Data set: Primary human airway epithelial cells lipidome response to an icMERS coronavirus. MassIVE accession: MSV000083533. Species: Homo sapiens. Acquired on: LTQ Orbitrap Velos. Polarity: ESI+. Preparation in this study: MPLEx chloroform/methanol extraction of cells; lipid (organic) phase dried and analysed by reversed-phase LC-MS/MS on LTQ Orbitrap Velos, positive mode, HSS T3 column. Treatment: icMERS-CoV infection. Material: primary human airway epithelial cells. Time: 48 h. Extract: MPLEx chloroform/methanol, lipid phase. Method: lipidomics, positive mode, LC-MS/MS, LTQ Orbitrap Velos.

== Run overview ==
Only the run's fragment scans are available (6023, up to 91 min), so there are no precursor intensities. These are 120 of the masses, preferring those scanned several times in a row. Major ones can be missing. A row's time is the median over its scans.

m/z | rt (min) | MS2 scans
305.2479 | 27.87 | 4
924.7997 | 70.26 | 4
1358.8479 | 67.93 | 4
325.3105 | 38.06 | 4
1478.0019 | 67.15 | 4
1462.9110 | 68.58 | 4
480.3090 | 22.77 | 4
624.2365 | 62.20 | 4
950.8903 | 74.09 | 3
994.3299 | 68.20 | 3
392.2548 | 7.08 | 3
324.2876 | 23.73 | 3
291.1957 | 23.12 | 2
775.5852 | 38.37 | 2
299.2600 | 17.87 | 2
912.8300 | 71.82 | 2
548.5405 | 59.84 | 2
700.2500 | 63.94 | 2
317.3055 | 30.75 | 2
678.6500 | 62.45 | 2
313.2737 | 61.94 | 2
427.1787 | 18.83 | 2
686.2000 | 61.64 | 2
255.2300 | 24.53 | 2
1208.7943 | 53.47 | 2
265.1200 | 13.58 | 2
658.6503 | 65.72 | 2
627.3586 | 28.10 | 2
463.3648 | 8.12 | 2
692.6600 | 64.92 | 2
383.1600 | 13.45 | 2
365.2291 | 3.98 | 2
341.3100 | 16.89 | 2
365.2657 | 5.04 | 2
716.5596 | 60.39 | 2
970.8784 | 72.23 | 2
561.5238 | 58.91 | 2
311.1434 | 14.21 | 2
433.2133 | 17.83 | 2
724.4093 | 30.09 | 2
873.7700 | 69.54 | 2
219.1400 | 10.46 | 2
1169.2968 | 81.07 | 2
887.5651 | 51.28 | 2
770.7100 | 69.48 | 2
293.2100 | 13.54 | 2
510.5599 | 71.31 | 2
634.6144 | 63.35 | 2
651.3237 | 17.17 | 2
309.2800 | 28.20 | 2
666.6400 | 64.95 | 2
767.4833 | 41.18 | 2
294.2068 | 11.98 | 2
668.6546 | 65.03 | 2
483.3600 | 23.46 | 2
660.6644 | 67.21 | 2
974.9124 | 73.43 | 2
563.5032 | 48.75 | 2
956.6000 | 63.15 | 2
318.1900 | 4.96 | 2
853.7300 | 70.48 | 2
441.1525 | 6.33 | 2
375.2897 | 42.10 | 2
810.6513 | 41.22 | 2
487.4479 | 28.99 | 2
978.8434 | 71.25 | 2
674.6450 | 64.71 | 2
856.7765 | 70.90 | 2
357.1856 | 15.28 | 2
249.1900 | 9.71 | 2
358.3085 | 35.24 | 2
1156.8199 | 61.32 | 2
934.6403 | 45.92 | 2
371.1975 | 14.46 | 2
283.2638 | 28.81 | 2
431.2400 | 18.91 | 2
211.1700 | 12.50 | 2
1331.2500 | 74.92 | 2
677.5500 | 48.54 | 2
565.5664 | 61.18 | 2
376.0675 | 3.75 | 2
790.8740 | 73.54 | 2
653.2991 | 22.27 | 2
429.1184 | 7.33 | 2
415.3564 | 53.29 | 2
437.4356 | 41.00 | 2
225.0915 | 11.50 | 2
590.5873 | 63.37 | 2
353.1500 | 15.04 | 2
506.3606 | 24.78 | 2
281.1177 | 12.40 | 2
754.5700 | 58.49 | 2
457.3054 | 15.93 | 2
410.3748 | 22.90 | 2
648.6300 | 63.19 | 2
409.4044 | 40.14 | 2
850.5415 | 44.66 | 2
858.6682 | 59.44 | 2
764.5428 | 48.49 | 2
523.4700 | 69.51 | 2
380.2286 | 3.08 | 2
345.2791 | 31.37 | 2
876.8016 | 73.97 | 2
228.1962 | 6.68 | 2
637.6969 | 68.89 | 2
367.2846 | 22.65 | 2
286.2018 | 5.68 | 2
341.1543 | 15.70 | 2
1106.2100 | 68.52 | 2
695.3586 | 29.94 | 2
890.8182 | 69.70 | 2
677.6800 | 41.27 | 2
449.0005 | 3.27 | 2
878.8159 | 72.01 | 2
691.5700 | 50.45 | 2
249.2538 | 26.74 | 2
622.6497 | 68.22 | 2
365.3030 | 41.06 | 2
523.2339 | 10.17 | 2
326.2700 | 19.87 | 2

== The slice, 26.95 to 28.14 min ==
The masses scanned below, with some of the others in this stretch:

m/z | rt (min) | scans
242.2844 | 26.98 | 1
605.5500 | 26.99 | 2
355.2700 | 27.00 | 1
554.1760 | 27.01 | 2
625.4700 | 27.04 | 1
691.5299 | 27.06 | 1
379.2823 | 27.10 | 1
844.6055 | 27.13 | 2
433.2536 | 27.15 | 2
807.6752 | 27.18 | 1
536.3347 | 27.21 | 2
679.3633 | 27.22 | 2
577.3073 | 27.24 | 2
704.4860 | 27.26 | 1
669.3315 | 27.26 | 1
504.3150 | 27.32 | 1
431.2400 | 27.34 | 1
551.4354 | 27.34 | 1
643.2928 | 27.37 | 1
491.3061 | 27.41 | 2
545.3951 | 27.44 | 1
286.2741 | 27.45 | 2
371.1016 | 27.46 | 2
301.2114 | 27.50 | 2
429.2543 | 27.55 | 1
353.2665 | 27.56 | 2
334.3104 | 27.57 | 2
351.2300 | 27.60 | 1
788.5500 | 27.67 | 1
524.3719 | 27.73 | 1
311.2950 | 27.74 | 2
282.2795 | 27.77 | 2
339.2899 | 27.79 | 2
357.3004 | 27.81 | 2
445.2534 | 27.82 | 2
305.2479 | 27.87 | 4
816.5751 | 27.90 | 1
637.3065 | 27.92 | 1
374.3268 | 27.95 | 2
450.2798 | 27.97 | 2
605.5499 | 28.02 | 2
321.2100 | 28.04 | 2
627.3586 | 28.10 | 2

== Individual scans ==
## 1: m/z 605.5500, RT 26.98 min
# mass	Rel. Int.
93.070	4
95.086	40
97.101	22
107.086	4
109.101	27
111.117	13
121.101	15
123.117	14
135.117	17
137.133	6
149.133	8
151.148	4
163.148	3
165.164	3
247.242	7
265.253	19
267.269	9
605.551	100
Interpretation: Composition C39H73O4+; not identified further. (p = 1.00). Likely class: Glycerolipids.
Annotated peaks: 93.070 C7H9+; 95.086 C7H11+; 97.101 C7H13+; 107.086 C8H11+; 109.101 C8H13+; 111.117 C8H15+; 121.101 C9H13+; 123.117 C9H15+; 135.117 C10H15+; 137.133 C10H17+; 149.133 C11H17+; 151.148 C11H19+; 163.148 C12H19+; 165.164 C12H21+; 247.242 C18H31+; 265.253 C18H33O+; 267.269 C18H35O+; 605.551 C39H73O4+ (precursor)

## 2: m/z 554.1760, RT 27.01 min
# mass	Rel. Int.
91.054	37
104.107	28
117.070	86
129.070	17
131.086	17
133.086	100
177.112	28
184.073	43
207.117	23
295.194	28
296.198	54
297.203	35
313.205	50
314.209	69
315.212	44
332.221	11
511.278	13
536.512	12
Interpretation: Fragments with one fitting formula: 131.086 C10H11+, 129.070 C10H9+, 117.070 C9H9+, 104.107 C5H14NO+, 91.054 C7H7+. Often a marker: 104.107 (choline), 91.054 (benzyl or tropylium); isomers are possible.

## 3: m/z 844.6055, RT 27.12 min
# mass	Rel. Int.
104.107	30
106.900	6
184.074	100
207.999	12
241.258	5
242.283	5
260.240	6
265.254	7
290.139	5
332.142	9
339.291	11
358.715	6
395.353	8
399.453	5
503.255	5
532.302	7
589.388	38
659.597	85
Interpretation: Lipid: PS 40:2 (C46H86NO10P, [M+H]+). Only the total of carbons and double bonds is known.
Annotated peaks: 265.254 C18H33O+; 290.139 C16H20NO4+; 339.291 C21H39O3+; 395.353 C25H47O3+; 532.302 C26H47NO8P+; 589.388 C31H58O8P+; 659.597 C43H79O4+

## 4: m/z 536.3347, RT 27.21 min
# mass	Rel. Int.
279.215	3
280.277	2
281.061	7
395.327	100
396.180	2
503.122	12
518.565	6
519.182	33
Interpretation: Composition C26H51NO8P+; not identified further. This scan alone may not settle the call.

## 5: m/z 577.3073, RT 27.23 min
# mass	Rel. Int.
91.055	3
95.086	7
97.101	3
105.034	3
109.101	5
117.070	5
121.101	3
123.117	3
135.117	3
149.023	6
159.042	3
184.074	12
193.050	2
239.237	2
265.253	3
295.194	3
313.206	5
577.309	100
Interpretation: Fragments with one fitting formula: 135.117 C10H15+, 123.117 C9H15+, 121.101 C9H13+, 117.070 C9H9+, 109.101 C8H13+, 97.101 C7H13+, 95.086 C7H11+, 91.055 C7H7+. Often a marker: 91.055 (benzyl or tropylium); isomers are possible.

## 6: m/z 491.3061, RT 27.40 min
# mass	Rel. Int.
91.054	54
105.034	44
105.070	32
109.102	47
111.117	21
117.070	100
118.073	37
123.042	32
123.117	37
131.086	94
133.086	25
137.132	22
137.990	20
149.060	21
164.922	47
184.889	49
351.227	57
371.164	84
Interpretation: Fragments with one fitting formula: 137.132 C10H17+, 131.086 C10H11+, 123.117 C9H15+, 117.070 C9H9+, 111.117 C8H15+, 109.102 C8H13+, 105.070 C8H9+, 91.054 C7H7+. Often a marker: 91.054 (benzyl or tropylium); isomers are possible.

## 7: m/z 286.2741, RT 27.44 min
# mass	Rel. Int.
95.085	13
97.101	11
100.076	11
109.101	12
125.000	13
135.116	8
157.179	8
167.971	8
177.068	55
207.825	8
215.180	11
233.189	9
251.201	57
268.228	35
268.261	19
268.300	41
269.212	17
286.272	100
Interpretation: Ion formula probably C17H36NO2+.

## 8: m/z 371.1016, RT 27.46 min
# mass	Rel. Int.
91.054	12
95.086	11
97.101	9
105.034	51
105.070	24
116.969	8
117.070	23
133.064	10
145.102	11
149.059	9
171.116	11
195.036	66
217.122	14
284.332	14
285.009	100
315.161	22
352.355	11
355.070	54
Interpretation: Likely siloxane background ion. This scan alone may not settle the call. (p = 0.93)

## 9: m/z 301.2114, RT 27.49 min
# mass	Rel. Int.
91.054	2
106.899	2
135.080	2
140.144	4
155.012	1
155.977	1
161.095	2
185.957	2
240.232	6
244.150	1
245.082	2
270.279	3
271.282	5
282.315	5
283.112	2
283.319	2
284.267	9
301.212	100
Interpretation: Fragments with one fitting formula: 140.144 C9H18N+, 91.054 C7H7+. Often a marker: 91.054 (benzyl or tropylium); isomers are possible.

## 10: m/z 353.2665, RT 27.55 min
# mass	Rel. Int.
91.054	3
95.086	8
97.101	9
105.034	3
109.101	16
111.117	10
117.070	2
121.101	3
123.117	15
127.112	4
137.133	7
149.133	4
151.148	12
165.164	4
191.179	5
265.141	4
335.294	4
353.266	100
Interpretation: Fragments with one fitting formula: 151.148 C11H19+, 149.133 C11H17+, 137.133 C10H17+, 123.117 C9H15+, 121.101 C9H13+, 117.070 C9H9+, 111.117 C8H15+, 109.101 C8H13+, 97.101 C7H13+, 95.086 C7H11+, 91.054 C7H7+. Often a marker: 91.054 (benzyl or tropylium); isomers are possible.

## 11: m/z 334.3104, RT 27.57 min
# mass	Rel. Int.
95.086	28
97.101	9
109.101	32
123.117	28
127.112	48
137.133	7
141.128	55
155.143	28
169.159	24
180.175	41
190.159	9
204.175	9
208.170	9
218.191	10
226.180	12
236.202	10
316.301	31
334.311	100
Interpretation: Composition C22H40NO+; not identified further. (p = 0.96).
Annotated peaks: 95.086 C7H11+; 97.101 C7H13+; 109.101 C8H13+; 123.117 C9H15+; 127.112 C8H15O+; 137.133 C10H17+; 141.128 C9H17O+; 155.143 C10H19O+; 169.159 C11H21O+; 180.175 C12H22N+; 190.159 C13H20N+; 204.175 C14H22N+; 208.170 C13H22NO+; 218.191 C15H24N+; 236.202 C15H26NO+ loss of C7H14; 316.301 C22H38N+ loss of H2O; 334.311 C22H40NO+ (precursor)

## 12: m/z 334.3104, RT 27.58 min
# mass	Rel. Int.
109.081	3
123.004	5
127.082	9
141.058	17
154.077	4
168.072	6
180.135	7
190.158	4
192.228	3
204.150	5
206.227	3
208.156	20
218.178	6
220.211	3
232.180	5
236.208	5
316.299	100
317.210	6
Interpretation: Composition C22H40NO+; not identified further. (p = 0.94).
Annotated peaks: 316.299 C22H38N+ loss of H2O

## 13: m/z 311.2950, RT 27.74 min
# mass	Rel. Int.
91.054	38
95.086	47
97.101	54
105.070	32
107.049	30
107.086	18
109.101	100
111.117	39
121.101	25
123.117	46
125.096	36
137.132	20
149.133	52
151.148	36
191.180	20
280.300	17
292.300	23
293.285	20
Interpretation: Likely formula C20H38O2 ([M+H]+, ion C20H39O2+). (p = 0.84).
Annotated peaks: 91.054 C7H7+; 95.086 C7H11+; 97.101 C7H13+; 105.070 C8H9+; 107.086 C8H11+; 109.101 C8H13+; 111.117 C8H15+; 121.101 C9H13+; 123.117 C9H15+; 125.096 C8H13O+; 137.132 C10H17+; 149.133 C11H17+; 151.148 C11H19+; 293.285 C20H37O+ loss of H2O

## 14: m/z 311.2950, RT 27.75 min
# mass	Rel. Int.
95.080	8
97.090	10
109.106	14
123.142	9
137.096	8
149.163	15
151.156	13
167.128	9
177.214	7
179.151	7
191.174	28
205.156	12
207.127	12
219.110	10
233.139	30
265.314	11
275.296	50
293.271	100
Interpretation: Composition C20H39O2+; not identified further. This scan alone may not settle the call.

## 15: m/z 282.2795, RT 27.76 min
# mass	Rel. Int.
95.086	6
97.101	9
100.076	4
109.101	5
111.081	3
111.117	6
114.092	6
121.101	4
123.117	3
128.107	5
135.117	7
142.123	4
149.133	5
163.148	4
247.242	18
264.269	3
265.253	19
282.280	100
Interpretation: Tentatively the lipid FA 18:1 amide (C18H35NO, [M+H]+). (p = 0.61).
Annotated peaks: 95.086 C7H11+; 97.101 C7H13+; 100.076 C5H10NO+; 109.101 C8H13+; 111.081 C7H11O+; 111.117 C8H15+; 114.092 C6H12NO+; 121.101 C9H13+; 123.117 C9H15+; 128.107 C7H14NO+; 135.117 C10H15+; 142.123 C8H16NO+; 149.133 C11H17+; 247.242 C18H31+ loss of H2O + NH3; 264.269 C18H34N+ loss of H2O; 265.253 C18H33O+ loss of NH3; 282.280 C18H36NO+ (precursor)

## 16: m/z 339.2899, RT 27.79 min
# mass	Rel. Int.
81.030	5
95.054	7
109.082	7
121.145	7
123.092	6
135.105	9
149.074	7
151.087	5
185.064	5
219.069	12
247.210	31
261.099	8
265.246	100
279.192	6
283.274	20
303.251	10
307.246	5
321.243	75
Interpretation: Composition C21H39O3+; not identified further. This scan alone may not settle the call. Some main peaks are unassigned, so the spectrum may be mixed.

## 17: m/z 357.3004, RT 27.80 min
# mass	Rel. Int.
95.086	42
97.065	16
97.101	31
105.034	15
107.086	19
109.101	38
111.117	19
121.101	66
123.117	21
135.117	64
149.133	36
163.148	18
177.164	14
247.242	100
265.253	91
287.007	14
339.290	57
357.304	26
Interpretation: Lipid MG 18:1 (C21H40O4, [M+H]+), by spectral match. Class: monoacylglycerol.
Annotated peaks: 95.086 C7H11+; 97.065 C6H9O+; 97.101 C7H13+; 107.086 C8H11+; 109.101 C8H13+; 111.117 C8H15+; 121.101 C9H13+; 123.117 C9H15+; 135.117 C10H15+; 149.133 C11H17+; 163.148 C12H19+; 177.164 C13H21+; 247.242 C18H31+; 265.253 C18H33O+ loss of C3H8O3; 339.290 C21H39O3+ loss of H2O; 357.304 C21H41O4+ (precursor)

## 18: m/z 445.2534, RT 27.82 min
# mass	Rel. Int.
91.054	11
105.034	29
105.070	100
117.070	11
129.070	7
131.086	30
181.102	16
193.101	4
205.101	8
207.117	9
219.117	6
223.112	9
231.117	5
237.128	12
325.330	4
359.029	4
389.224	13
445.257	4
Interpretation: Formula candidates: C33H33O+ 0.48; C21H37N2O8+ 0.43. Fragments with one fitting formula: 131.086 C10H11+, 129.070 C10H9+, 117.070 C9H9+, 105.070 C8H9+, 91.054 C7H7+.

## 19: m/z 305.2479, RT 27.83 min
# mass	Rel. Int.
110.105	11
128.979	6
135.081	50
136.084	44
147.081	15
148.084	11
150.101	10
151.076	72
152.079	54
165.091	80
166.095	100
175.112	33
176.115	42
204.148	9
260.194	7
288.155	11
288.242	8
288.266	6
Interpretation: Composition C20H33O2+; not identified further.

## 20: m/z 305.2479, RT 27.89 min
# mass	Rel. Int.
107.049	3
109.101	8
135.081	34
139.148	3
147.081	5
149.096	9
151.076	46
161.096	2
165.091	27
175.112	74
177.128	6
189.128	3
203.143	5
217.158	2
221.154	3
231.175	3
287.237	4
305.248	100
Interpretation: Composition C20H33O2+; not identified further. (p = 1.00).
Annotated peaks: 109.101 C8H13+; 135.081 C9H11O+; 147.081 C10H11O+; 149.096 C10H13O+; 151.076 C9H11O2+; 165.091 C10H13O2+; 175.112 C12H15O+; 177.128 C12H17O+; 189.128 C13H17O+; 203.143 C14H19O+; 221.154 C14H21O2+ loss of C6H12; 287.237 C20H31O+ loss of H2O; 305.248 C20H33O2+ (precursor)

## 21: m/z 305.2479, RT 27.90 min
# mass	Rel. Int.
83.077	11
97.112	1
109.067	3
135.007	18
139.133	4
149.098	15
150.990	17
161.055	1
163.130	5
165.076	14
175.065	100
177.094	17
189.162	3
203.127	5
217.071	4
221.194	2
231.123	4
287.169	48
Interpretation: Composition C20H33O2+; not identified further. This scan alone may not settle the call. Some main peaks are unassigned, so the spectrum may be mixed.

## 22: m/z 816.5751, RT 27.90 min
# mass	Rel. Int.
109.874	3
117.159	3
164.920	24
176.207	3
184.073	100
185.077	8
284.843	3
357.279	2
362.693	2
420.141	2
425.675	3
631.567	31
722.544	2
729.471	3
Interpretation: Level 3: PS 38:2 | C44H82NO10P | [M+H]+. Only the total of carbons and double bonds is known.
Annotated peaks: 631.567 C41H75O4+

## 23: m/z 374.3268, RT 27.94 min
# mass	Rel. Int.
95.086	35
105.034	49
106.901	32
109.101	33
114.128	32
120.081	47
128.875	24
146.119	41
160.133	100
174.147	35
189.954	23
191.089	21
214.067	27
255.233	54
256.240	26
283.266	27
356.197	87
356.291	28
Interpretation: Ion formula probably C21H44NO4+. This scan alone may not settle the call. (p = 0.72).
Annotated peaks: 95.086 C7H11+; 105.034 C7H5O+; 109.101 C8H13+; 114.128 C7H16N+; 120.081 C8H10N+; 146.119 C7H16NO2+; 160.133 C8H18NO2+; 255.233 C16H31O2+

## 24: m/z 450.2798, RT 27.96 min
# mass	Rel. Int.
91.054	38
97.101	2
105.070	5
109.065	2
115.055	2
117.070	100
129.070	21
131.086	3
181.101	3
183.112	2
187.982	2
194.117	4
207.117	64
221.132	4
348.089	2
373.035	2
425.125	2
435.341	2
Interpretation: Fragments with one fitting formula: 129.070 C10H9+, 117.070 C9H9+, 105.070 C8H9+, 91.054 C7H7+. Often a marker: 91.054 (benzyl or tropylium); isomers are possible.

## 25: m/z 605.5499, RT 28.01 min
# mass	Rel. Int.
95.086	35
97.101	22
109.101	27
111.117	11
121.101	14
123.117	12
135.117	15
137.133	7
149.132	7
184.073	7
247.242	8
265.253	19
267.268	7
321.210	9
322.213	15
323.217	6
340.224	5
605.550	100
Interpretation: Likely formula C39H74O5 ([M+H-H2O]+, ion C39H73O4+). (p = 0.92). Likely class: Glycerolipids.
Annotated peaks: 95.086 C7H11+; 97.101 C7H13+; 109.101 C8H13+; 111.117 C8H15+; 121.101 C9H13+; 123.117 C9H15+; 135.117 C10H15+; 137.133 C10H17+; 149.132 C11H17+; 247.242 C18H31+; 265.253 C18H33O+; 267.268 C18H35O+; 605.550 C39H73O4+ (precursor)

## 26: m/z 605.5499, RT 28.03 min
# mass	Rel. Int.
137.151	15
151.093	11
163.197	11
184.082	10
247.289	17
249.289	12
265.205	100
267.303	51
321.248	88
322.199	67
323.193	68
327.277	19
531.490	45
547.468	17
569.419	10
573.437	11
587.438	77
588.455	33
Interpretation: Composition C39H73O4+; not identified further. This scan alone may not settle the call.

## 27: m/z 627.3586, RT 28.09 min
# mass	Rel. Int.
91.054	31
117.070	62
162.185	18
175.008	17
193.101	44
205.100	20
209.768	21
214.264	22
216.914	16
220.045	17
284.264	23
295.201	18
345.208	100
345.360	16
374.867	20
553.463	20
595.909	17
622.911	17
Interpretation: Fragments with one fitting formula: 117.070 C9H9+, 91.054 C7H7+. Often a marker: 91.054 (benzyl or tropylium); isomers are possible.

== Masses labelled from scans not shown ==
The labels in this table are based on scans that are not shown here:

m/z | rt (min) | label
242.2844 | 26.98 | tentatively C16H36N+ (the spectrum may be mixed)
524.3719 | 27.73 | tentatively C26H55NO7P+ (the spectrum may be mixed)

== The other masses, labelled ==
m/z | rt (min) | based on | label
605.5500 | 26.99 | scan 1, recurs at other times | C39H73O4+ (perhaps background, or a peak's tail)
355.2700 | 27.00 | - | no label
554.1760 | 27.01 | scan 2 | no label
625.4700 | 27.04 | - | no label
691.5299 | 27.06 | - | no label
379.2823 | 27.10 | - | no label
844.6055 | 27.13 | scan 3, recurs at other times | PS 40:2, C46H86NO10P [M+H]+ (perhaps background, or a peak's tail)
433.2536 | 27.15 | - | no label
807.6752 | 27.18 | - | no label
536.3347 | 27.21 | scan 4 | probably C26H51NO8P+
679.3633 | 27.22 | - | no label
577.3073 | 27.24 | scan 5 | no label
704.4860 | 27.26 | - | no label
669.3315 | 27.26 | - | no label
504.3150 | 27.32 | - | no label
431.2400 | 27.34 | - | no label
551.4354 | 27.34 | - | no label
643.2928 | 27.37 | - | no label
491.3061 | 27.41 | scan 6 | no label
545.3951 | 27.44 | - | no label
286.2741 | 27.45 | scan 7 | tentatively C17H36NO2+
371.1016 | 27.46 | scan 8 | probably a siloxane background ion
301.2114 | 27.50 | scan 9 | no label
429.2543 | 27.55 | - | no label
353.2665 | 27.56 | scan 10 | no label
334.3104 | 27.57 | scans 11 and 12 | C22H40NO+
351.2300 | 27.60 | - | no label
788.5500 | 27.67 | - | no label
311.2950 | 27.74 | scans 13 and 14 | probably C20H38O2 [M+H]+
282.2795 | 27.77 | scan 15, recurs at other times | tentatively FA 18:1 amide, C18H35NO [M+H]+, usually a lab contaminant (perhaps background, or a peak's tail)
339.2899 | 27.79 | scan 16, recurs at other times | probably C21H39O3+ (the spectrum may be mixed) (perhaps background, or a peak's tail)
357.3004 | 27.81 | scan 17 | putatively MG 18:1, C21H40O4 [M+H]+
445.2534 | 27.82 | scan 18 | no label
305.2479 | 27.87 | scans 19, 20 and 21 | probably C20H33O2+
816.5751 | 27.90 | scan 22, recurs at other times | PS 38:2, C44H82NO10P [M+H]+ (perhaps background, or a peak's tail)
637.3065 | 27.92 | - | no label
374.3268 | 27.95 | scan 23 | tentatively C21H44NO4+
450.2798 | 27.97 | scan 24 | no label
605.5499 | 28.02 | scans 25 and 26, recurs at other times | probably C39H74O5 [M+H-H2O]+ (perhaps background, or a peak's tail)
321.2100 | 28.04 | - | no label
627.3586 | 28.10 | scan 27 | no label